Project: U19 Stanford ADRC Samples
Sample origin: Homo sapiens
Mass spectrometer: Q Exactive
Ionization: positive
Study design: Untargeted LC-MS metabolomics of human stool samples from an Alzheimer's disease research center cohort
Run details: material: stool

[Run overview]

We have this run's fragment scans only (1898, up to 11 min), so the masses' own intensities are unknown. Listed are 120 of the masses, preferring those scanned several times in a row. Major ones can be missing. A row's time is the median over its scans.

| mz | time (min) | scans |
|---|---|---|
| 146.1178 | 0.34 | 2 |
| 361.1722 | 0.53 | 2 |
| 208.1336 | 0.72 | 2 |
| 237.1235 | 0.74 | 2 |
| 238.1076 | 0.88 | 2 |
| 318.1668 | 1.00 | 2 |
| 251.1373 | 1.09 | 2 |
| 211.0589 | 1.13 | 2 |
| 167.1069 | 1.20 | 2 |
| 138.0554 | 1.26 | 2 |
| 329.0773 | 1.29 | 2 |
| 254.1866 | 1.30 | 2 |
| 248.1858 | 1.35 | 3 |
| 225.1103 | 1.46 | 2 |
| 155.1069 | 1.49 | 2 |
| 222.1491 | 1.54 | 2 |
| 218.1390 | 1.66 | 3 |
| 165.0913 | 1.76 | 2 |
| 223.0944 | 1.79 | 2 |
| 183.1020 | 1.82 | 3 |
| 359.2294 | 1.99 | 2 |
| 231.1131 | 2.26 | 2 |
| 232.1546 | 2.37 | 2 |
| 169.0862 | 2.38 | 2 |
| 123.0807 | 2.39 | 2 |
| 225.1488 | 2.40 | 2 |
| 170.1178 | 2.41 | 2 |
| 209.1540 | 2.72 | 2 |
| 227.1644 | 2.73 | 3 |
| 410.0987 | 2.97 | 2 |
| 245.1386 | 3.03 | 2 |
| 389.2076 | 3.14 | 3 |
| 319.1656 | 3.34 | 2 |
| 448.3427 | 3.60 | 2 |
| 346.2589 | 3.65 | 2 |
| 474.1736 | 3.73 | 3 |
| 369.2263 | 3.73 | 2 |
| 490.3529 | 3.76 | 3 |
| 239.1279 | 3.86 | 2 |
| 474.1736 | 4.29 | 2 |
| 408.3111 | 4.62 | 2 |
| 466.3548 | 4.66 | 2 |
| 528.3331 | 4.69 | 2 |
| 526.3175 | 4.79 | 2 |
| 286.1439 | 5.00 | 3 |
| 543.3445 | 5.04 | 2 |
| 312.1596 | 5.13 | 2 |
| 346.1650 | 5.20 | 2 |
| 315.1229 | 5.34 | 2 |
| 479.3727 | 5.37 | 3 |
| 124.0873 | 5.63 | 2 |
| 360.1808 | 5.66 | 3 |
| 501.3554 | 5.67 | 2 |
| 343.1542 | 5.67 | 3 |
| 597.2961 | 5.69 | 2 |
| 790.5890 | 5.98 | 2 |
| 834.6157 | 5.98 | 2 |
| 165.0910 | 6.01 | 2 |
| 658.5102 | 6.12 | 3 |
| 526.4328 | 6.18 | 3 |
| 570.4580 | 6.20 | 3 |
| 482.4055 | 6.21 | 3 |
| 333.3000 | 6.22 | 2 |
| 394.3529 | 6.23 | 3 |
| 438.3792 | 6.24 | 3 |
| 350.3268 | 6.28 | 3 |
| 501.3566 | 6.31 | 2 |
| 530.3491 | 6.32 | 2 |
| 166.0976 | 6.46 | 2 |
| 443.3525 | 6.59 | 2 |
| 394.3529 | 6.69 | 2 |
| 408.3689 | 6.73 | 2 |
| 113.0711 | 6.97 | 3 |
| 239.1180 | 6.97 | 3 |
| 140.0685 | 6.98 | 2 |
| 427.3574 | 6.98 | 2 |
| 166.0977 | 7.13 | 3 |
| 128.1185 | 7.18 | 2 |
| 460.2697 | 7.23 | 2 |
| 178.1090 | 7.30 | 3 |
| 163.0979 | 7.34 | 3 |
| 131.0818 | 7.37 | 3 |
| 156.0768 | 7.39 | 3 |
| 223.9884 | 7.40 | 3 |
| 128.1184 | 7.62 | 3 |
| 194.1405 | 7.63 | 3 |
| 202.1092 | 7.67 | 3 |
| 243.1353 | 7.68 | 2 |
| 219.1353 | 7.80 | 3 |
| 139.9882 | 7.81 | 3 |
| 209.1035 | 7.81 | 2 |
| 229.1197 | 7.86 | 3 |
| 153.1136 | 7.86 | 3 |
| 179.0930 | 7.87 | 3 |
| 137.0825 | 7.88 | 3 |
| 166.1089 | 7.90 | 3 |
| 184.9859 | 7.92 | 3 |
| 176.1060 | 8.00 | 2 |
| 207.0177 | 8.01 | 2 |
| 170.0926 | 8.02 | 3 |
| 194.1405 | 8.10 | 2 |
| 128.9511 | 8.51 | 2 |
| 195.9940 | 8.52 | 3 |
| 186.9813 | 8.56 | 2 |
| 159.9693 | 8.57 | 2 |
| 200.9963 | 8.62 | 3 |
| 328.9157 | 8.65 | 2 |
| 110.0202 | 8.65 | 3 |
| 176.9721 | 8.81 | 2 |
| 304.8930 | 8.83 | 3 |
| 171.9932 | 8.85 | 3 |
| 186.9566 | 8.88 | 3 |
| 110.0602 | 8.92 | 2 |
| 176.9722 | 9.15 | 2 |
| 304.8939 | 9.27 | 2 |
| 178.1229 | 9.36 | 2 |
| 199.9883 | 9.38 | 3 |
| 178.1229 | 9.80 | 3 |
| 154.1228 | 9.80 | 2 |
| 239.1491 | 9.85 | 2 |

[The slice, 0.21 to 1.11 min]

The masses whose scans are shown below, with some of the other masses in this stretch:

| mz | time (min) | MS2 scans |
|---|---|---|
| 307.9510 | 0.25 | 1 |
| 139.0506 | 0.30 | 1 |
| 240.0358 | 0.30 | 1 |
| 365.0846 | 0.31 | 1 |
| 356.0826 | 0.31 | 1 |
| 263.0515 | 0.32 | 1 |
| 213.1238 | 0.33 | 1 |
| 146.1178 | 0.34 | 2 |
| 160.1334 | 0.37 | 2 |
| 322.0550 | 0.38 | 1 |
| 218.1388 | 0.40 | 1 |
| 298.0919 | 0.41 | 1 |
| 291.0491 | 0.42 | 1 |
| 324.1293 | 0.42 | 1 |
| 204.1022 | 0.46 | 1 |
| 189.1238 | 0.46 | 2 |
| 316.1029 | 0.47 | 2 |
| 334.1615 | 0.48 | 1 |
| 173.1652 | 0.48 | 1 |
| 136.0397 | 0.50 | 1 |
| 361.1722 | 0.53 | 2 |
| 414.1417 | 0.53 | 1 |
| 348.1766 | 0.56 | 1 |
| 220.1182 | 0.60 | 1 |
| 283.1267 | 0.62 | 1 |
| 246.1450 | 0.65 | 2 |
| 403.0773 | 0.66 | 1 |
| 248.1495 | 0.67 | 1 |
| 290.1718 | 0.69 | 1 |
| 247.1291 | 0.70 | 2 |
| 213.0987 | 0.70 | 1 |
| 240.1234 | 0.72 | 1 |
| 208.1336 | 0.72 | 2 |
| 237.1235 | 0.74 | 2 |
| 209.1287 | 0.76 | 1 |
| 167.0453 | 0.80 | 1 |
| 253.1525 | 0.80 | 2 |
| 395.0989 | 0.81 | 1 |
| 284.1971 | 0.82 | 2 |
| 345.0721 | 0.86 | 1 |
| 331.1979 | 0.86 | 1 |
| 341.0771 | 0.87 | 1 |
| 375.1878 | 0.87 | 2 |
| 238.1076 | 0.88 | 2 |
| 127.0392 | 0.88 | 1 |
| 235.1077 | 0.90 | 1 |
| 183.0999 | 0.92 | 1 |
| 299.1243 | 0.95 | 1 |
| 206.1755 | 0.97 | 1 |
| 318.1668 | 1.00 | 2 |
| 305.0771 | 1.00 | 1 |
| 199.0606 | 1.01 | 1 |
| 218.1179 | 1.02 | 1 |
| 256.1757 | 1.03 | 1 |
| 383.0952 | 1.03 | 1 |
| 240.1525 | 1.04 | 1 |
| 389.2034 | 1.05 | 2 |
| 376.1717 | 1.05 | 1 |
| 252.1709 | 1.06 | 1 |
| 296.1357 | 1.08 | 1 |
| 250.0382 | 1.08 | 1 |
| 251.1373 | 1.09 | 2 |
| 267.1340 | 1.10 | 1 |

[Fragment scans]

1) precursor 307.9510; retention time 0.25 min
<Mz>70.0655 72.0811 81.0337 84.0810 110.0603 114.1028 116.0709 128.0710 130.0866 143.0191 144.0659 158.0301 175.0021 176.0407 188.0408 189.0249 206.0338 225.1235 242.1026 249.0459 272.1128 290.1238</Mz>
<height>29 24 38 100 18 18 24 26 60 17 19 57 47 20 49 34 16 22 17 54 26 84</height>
By mass alone: 84.0810 C5H10N+, 81.0337 C5H5O+, 72.0811 C4H10N+, 70.0655 C4H8N+. No confident formula. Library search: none.

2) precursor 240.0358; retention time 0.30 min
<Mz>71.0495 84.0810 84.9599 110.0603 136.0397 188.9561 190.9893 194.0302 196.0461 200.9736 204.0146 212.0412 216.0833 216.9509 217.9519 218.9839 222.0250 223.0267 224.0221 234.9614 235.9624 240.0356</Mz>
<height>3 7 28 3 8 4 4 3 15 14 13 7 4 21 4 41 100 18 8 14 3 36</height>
Losses from the precursor: H2O to 222.0250, 2 H2O to 204.0146, CO2 to 196.0461. No confident formula. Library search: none.

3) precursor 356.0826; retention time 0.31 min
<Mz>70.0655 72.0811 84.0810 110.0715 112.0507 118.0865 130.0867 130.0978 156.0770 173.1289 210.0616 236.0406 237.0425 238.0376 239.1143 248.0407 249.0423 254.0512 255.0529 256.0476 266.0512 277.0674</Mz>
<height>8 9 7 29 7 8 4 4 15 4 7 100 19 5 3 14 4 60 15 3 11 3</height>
By mass alone: 156.0770 C6H10N3O2+, 118.0865 C5H12NO2+, 112.0507 C4H6N3O+, 110.0715 C5H8N3+, 84.0810 C5H10N+, 72.0811 C4H10N+, 70.0655 C4H8N+. No confident formula. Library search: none.

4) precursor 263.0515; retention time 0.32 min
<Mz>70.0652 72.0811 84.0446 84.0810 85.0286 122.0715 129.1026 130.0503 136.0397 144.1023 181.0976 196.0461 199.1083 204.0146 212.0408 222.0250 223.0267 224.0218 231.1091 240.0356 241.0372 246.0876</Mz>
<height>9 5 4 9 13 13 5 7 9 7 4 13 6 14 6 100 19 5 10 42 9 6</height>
By mass alone: 130.0503 C5H8NO3+, 85.0286 C4H5O2+. No confident formula. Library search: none.

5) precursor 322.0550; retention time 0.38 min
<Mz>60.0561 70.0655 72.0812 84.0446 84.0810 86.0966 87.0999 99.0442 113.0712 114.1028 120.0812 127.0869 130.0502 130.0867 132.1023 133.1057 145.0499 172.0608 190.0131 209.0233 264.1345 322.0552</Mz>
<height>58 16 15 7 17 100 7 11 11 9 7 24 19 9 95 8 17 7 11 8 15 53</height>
Losses from the precursor: C5H8O4 to 190.0131. By mass alone: 172.0608 C7H10NO4+, 145.0499 C6H9O4+, 130.0502 C5H8NO3+, 120.0812 C8H10N+, 114.1028 C5H12N3+, 113.0712 C5H9N2O+, 99.0442 C5H7O2+, 86.0966 C5H12N+, 84.0810 C5H10N+, 84.0446 C4H6NO+, 72.0812 C4H10N+, 70.0655 C4H8N+. No confident formula. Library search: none.

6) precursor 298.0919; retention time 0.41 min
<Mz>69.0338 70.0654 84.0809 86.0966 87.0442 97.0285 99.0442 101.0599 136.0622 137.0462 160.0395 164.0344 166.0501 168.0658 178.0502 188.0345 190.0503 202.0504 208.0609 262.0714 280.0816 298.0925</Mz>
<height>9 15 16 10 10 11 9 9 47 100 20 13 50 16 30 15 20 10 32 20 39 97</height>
Tentative composition C13H16NO7+. A better scan would help confirm this.
Peak formulas, by exact mass:
- 69.0338 = C4H5O+
- 70.0654 = C4H8N+
- 84.0809 = C5H10N+
- 86.0966 = C5H12N+
- 87.0442 = C4H7O2+
- 97.0285 = C5H5O2+
- 99.0442 = C5H7O2+
- 101.0599 = C5H9O2+
- 160.0395 = C9H6NO2+
- 164.0344 = C8H6NO3+
- 166.0501 = C8H8NO3+
- 168.0658 = C8H10NO3+
- 178.0502 = C9H8NO3+
- 188.0345 = C10H6NO3+
- 190.0503 = C10H8NO3+
- 202.0504 = C11H8NO3+
- 208.0609 = C10H10NO4+
- 262.0714 = C13H12NO5+
- 280.0816 = C13H14NO6+
- 298.0925 = precursor

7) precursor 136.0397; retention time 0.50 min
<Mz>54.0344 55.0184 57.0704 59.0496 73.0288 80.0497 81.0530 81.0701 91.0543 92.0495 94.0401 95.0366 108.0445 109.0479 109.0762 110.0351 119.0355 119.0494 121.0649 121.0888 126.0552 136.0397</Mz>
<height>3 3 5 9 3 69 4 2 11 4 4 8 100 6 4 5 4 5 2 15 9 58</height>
[M+H-H2O]+ of C7H7NO3; best candidate, uncertain: 5-Aminosalicylic acid, Nc1ccc(O)c(C(=O)O)c1.
Chance of each structure for C7H7NO3 [M+H-H2O]+:
- 5-Aminosalicylic acid, Nc1ccc(O)c(C(=O)O)c1, p=0.62
- 3-Hydroxyanthranilic acid, Nc1c(O)cccc1C(=O)O, p=0.06
- 3-aminosalicylic acid, Nc1cccc(C(=O)O)c1O, p=0.04
- something else, p=0.28
Peak formulas, by exact mass:
- 80.0497 = C5H6N+
- 92.0495 = C6H6N+
- 108.0445 = C6H6NO+
- 136.0397 = precursor

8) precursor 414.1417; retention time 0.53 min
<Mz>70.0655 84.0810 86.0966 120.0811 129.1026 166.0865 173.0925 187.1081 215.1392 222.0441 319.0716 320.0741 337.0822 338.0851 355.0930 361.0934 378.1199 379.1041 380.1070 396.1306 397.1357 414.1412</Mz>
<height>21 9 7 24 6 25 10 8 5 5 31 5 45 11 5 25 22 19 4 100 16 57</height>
Losses from the precursor: H2O to 396.1306, H2O + NH3 to 379.1041, 2 H2O to 378.1199. Formula candidates: C19H20N5O6+, score 0.51. The first would be C19H19N5O6 as [M+H]+. Under C19H20N5O6+: peaks explained: 396.1306 C19H18N5O5+, 379.1041 C19H15N4O5+, 378.1199 C19H16N5O4+, 361.0934 C19H13N4O4+, 355.0930 C18H15N2O6+, 337.0822 C18H13N2O5+, 319.0716 C18H11N2O4+, 173.0925 C7H13N2O3+, 166.0865 C9H12NO2+, 129.1026 C6H13N2O+, 120.0811 C8H10N+, 86.0966 C5H12N+, 84.0810 C5H10N+, 70.0655 C4H8N+. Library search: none.

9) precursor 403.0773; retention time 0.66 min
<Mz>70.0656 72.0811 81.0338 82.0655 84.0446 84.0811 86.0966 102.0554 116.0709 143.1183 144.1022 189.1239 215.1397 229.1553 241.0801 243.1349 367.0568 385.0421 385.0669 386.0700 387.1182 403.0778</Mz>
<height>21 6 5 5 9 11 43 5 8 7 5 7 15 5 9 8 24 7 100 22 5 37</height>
Losses from the precursor: H2O to 385.0669, 2 H2O to 367.0568. By mass alone: 143.1183 C7H15N2O+, 116.0709 C5H10NO2+, 102.0554 C4H8NO2+, 86.0966 C5H12N+, 84.0811 C5H10N+, 84.0446 C4H6NO+, 81.0338 C5H5O+, 72.0811 C4H10N+, 70.0656 C4H8N+. No confident formula. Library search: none.

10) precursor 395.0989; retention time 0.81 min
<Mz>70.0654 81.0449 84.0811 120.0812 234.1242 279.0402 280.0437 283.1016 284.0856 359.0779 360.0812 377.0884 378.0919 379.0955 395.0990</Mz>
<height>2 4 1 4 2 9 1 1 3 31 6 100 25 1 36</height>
Tentative composition C19H15N4O6+.
Peak formulas, by exact mass:
- 359.0779 = C19H11N4O4+
- 377.0884 = C19H13N4O5+
- 395.0990 = precursor

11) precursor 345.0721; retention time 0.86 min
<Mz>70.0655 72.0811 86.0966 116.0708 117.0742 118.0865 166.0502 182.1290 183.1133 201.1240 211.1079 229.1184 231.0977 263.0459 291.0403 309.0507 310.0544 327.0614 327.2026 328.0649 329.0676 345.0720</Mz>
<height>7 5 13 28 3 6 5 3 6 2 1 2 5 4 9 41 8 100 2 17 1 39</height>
Tentative composition C16H13N2O7+.
Peak formulas, by exact mass:
- 166.0502 = C8H8NO3+
- 309.0507 = C16H9N2O5+
- 327.0614 = C16H11N2O6+
- 345.0720 = precursor

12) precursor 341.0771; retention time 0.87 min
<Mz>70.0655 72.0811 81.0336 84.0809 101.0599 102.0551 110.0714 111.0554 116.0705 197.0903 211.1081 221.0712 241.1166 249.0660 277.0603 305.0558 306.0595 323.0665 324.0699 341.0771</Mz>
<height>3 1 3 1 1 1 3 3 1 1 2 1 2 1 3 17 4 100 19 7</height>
Tentative composition C17H13N2O6+.
Chance of each structure for C17H12N2O6 [M+H]+:
- Nc1[nH]c(=O)c(C(=O)O)c(-c2c(O)ccc3ccccc23)c1C(=O)O, p=0.06
- O=C(O)c1cccc(Nc2c(Nc3ccccc3O)c(=O)c2=O)c1O, p=0.05
- something else, p=0.89
Peak formulas, by exact mass:
- 305.0558 = C17H9N2O4+
- 323.0665 = C17H11N2O5+
- 341.0771 = precursor

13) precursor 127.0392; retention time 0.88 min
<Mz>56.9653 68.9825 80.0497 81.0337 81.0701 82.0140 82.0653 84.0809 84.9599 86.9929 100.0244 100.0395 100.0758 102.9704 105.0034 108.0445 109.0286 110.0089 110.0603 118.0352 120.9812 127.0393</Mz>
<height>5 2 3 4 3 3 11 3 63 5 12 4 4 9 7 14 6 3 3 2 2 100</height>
Tentative composition C6H7O3+. Possibly formed in the source.

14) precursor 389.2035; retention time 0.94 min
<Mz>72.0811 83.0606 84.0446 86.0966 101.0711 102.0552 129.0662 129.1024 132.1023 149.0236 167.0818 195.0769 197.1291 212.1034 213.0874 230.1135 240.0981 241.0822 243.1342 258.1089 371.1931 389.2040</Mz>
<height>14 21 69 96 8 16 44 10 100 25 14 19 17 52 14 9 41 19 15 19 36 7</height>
Likely formula C16H28N4O7 ([M+H]+, ion C16H29N4O7+). Class: Carboxylic acids and derivatives.
Chance of each structure for C16H28N4O7 [M+H]+:
- Gln-Glu-Leu, CC(C)CC(NC(=O)C(CCC(=O)O)NC(=O)C(N)CCC(N)=O)C(=O)O, p=0.34
- Gln-Glu-Ile, CCC(C)C(NC(=O)C(CCC(=O)O)NC(=O)C(N)CCC(N)=O)C(=O)O, p=0.09
- Glu-Gln-Leu, CC(C)CC(NC(=O)C(CCC(N)=O)NC(=O)C(N)CCC(=O)O)C(=O)O, p=0.08
- something else, p=0.49
Peak formulas, by exact mass:
- 72.0811 = C4H10N+
- 83.0606 = C4H7N2+
- 84.0446 = C4H6NO+
- 86.0966 = C5H12N+
- 101.0711 = C4H9N2O+
- 102.0552 = C4H8NO2+
- 129.0662 = C5H9N2O2+
- 129.1024 = C6H13N2O+
- 132.1023 = C6H14NO2+
- 149.0236 = C8H5O3+
- 167.0818 = C8H11N2O2+
- 195.0769 = C9H11N2O3+
- 197.1291 = C10H17N2O2+
- 212.1034 = C9H14N3O3+
- 213.0874 = C9H13N2O4+
- 230.1135 = C9H16N3O4+
- 240.0981 = C10H14N3O4+
- 241.0822 = C10H13N2O5+
- 243.1342 = C11H19N2O4+
- 258.1089 = C10H16N3O5+
- 371.1931 = C16H27N4O6+
- 389.2040 = precursor

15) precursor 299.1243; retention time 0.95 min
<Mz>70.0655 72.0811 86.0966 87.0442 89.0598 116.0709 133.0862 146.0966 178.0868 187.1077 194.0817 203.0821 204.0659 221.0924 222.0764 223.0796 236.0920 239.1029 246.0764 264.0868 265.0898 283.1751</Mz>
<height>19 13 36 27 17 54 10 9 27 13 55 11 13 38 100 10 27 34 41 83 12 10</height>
Tentative composition C13H19N2O6+.
Chance of each structure for C13H15NO6 [M+NH4]+:
- O=C(O)CCc1cc(O)c2n(c1=O)C(C(=O)O)CCC2, p=0.16
- something else, p=0.84
Peak formulas, by exact mass:
- 70.0655 = C4H8N+
- 72.0811 = C4H10N+
- 86.0966 = C5H12N+
- 87.0442 = C4H7O2+
- 89.0598 = C4H9O2+
- 116.0709 = C5H10NO2+
- 133.0862 = C6H13O3+
- 146.0966 = C10H12N+
- 178.0868 = C10H12NO2+
- 187.1077 = C8H15N2O3+
- 194.0817 = C10H12NO3+
- 203.0821 = C11H11N2O2+
- 204.0659 = C11H10NO3+
- 221.0924 = C11H13N2O3+
- 222.0764 = C11H12NO4+
- 236.0920 = C12H14NO4+
- 239.1029 = C11H15N2O4+
- 246.0764 = C13H12NO4+
- 264.0868 = C13H14NO5+

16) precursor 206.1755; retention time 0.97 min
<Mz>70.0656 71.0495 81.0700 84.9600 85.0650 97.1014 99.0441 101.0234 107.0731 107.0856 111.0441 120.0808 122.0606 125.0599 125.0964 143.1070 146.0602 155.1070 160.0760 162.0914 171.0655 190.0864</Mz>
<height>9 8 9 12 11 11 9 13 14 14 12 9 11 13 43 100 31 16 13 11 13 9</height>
Likely formula C10H20O3 ([M+NH4]+, ion C10H24NO3+).
Peak formulas, by exact mass:
- 71.0495 = C4H7O+
- 81.0700 = C6H9+
- 85.0650 = C5H9O+
- 97.1014 = C7H13+
- 99.0441 = C5H7O2+
- 107.0856 = C8H11+
- 125.0964 = C8H13O+
- 143.1070 = C8H15O2+

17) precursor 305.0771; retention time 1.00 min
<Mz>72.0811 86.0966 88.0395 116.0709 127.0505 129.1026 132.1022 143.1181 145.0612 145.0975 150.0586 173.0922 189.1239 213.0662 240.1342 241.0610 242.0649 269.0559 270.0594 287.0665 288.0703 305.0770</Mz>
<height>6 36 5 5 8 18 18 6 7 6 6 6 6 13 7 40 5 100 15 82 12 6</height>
Likely formula C14H12N2O6 ([M+H]+, ion C14H13N2O6+).
Chance of each structure for C14H12N2O6 [M+H]+:
- O=C(O)C1Cc2cc3c(cc2NC1=O)NC(=O)C(C(=O)O)C3, p=0.10
- something else, p=0.90
Peak formulas, by exact mass:
- 88.0395 = C3H6NO2+
- 127.0505 = C5H7N2O2+
- 213.0662 = C12H9N2O2+
- 241.0610 = C13H9N2O3+
- 269.0559 = C14H9N2O4+
- 287.0665 = C14H11N2O5+
- 305.0770 = precursor

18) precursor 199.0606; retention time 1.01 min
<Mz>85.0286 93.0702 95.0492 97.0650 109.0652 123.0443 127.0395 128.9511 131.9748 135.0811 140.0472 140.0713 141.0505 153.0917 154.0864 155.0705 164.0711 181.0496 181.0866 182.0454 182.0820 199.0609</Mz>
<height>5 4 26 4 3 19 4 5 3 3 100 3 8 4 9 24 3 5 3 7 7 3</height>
Formula C9H10O5, ion [M+H]+. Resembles Syringic acid (COc1cc(C(=O)O)cc(OC)c1O) but not peak for peak; possibly an isomer.
Peak formulas, by exact mass:
- 95.0492 = C6H7O+
- 123.0443 = C7H7O2+
- 127.0395 = C6H7O3+
- 140.0472 = C7H8O3+•
- 155.0705 = C8H11O3+
- 181.0496 = C9H9O4+
- 199.0609 = precursor

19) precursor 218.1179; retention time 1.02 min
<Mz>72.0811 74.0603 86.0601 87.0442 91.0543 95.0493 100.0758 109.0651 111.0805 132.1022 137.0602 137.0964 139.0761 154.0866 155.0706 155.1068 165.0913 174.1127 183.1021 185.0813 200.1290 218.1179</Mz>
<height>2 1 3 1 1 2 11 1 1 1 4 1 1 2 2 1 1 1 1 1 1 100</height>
Ion formula C13H16NO2+; adduct and structure open.
Chance of each structure for C13H15NO2 [M+H]+:
- Securinine, O=C1C=C2C=CC3CC2(O1)C1CCCCN31, p=0.27
- something else, p=0.73
Peak formulas, by exact mass:
- 72.0811 = C4H10N+
- 74.0603 = C3H8NO+
- 86.0601 = C4H8NO+
- 87.0442 = C4H7O2+
- 91.0543 = C7H7+
- 95.0493 = C6H7O+
- 100.0758 = C5H10NO+
- 109.0651 = C7H9O+
- 111.0805 = C7H11O+
- 137.0602 = C8H9O2+
- 137.0964 = C9H13O+
- 139.0761 = C8H11O2+
- 154.0866 = C8H12NO2+
- 165.0913 = C10H13O2+
- 218.1179 = precursor

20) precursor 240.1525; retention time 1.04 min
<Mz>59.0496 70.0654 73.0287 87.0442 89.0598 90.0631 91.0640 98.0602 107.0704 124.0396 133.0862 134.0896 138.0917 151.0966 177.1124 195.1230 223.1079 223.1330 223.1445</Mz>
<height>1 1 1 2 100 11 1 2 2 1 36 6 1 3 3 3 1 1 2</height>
Likely pentaethylene glycol, OCCOCCOCCOCCOCCO (C10H22O6, [M+H]+). What was isolated is the M+1 isotope of that ion.

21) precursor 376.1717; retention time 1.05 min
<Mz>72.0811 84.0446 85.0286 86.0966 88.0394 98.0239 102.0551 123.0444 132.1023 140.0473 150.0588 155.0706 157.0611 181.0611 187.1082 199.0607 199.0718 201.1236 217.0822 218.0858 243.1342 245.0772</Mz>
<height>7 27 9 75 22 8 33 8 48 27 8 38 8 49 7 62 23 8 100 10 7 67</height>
Likely formula C15H25N3O8 ([M+H]+, ion C15H26N3O8+).
Peak formulas, by exact mass:
- 72.0811 = C4H10N+
- 84.0446 = C4H6NO+
- 85.0286 = C4H5O2+
- 86.0966 = C5H12N+
- 88.0394 = C3H6NO2+
- 98.0239 = C4H4NO2+
- 102.0551 = C4H8NO2+
- 123.0444 = C7H7O2+
- 132.1023 = C6H14NO2+
- 140.0473 = C7H8O3+•
- 155.0706 = C8H11O3+
- 157.0611 = C6H9N2O3+
- 181.0611 = C8H9N2O3+
- 187.1082 = C8H15N2O3+
- 199.0607 = C9H11O5+
- 199.0718 = C8H11N2O4+
- 201.1236 = C9H17N2O3+
- 217.0822 = C8H13N2O5+
- 243.1342 = C11H19N2O4+
- 245.0772 = C9H13N2O6+

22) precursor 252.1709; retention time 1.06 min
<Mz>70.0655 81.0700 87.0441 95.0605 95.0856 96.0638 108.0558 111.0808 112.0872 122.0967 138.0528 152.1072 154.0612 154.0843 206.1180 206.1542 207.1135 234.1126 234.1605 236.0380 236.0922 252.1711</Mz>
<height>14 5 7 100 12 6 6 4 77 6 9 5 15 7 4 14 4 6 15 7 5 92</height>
Likely formula C13H21N3O2 ([M+H]+, ion C13H22N3O2+).
Peak formulas, by exact mass:
- 70.0655 = C4H8N+
- 81.0700 = C6H9+
- 87.0441 = C4H7O2+
- 95.0605 = C5H7N2+
- 95.0856 = C7H11+
- 108.0558 = C5H6N3+
- 111.0808 = C7H11O+
- 112.0872 = C5H10N3+
- 122.0967 = C8H12N+
- 152.1072 = C9H14NO+
- 154.0612 = C6H8N3O2+
- 234.1605 = C13H20N3O+
- 252.1711 = precursor

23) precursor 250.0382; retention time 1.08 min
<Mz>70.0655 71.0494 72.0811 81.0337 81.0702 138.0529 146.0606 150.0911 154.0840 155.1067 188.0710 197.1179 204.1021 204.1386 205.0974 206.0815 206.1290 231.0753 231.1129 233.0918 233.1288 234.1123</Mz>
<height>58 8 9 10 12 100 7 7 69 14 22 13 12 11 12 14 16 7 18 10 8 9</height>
By mass alone: 81.0702 C6H9+, 81.0337 C5H5O+, 72.0811 C4H10N+, 71.0494 C4H7O+, 70.0655 C4H8N+. No confident formula. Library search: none.

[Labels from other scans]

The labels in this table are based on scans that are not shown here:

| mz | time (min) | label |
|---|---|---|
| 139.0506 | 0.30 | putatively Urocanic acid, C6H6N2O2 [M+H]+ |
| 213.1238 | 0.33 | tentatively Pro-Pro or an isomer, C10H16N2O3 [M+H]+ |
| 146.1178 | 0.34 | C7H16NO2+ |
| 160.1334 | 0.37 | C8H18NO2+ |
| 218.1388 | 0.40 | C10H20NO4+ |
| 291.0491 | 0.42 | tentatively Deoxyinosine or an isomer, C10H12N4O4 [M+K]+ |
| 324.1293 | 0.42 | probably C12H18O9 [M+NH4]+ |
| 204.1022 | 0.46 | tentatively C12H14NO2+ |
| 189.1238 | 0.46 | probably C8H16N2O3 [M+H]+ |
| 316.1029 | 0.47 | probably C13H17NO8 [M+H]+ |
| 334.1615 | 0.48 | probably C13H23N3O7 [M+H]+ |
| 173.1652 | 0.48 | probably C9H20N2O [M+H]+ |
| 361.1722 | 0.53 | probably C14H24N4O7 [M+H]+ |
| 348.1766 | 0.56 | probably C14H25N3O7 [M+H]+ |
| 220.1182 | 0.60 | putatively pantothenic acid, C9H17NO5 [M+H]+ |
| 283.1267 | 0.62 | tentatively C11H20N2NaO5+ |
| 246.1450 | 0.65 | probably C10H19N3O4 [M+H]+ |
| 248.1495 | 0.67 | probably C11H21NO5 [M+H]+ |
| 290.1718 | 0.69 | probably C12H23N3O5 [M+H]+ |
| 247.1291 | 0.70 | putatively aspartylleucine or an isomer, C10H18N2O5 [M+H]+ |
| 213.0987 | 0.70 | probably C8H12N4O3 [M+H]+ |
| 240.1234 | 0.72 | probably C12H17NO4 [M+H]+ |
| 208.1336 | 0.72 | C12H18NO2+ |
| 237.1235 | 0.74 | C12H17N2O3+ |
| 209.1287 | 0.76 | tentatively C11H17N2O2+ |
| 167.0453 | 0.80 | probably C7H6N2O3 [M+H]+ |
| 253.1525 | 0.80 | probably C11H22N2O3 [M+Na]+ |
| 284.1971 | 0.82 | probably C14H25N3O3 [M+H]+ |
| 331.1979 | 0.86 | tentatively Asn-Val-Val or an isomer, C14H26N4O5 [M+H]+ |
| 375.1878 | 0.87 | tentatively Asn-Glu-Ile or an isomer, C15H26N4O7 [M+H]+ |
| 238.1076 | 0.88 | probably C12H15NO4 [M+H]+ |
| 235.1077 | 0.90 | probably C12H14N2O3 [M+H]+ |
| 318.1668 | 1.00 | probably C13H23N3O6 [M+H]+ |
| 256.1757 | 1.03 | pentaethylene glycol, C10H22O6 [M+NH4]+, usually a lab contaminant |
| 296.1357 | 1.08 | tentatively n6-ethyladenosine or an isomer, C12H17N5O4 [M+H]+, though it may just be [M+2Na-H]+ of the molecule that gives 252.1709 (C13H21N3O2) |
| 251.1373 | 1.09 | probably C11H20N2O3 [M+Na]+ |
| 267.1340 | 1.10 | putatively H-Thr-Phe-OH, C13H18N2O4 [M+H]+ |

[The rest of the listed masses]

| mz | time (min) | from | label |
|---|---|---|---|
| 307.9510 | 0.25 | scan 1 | not assigned |
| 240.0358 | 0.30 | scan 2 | not assigned |
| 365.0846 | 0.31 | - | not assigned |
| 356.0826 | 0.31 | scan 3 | not assigned |
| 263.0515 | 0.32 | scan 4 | not assigned |
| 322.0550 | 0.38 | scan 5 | not assigned |
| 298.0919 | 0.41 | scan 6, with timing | probably [M+H-H2O]+ of the molecule that gives 316.1029 (C13H17NO8) |
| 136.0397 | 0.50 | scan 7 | tentatively 5-Aminosalicylic acid, C7H7NO3 [M+H-H2O]+ |
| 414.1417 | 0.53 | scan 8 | not assigned |
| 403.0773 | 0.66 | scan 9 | not assigned |
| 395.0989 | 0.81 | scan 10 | tentatively C19H15N4O6+ |
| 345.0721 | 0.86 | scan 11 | tentatively C16H13N2O7+ |
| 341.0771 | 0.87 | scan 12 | tentatively C17H13N2O6+ |
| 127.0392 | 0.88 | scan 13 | tentatively C6H7O3+ |
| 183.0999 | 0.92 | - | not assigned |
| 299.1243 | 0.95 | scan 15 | tentatively C13H19N2O6+ |
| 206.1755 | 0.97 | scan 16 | probably C10H20O3 [M+NH4]+ |
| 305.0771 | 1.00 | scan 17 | probably C14H12N2O6 [M+H]+ |
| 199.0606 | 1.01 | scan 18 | tentatively Syringic acid or an isomer, C9H10O5 [M+H]+ |
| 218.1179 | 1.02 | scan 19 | C13H16NO2+ |
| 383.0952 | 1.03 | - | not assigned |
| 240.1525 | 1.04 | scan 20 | perhaps an isotope peak of C10H23O6+ |
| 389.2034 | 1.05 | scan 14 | probably C16H28N4O7 [M+H]+ |
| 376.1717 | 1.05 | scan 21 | probably C15H25N3O8 [M+H]+ |
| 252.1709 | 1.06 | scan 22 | probably C13H21N3O2 [M+H]+ |
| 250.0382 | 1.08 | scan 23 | not assigned |

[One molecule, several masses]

- At 0.47 min, 2 masses probably come from one molecule, C13H17NO8: 316.1029 [M+H]+ and 298.0919 [M+H-H2O]+.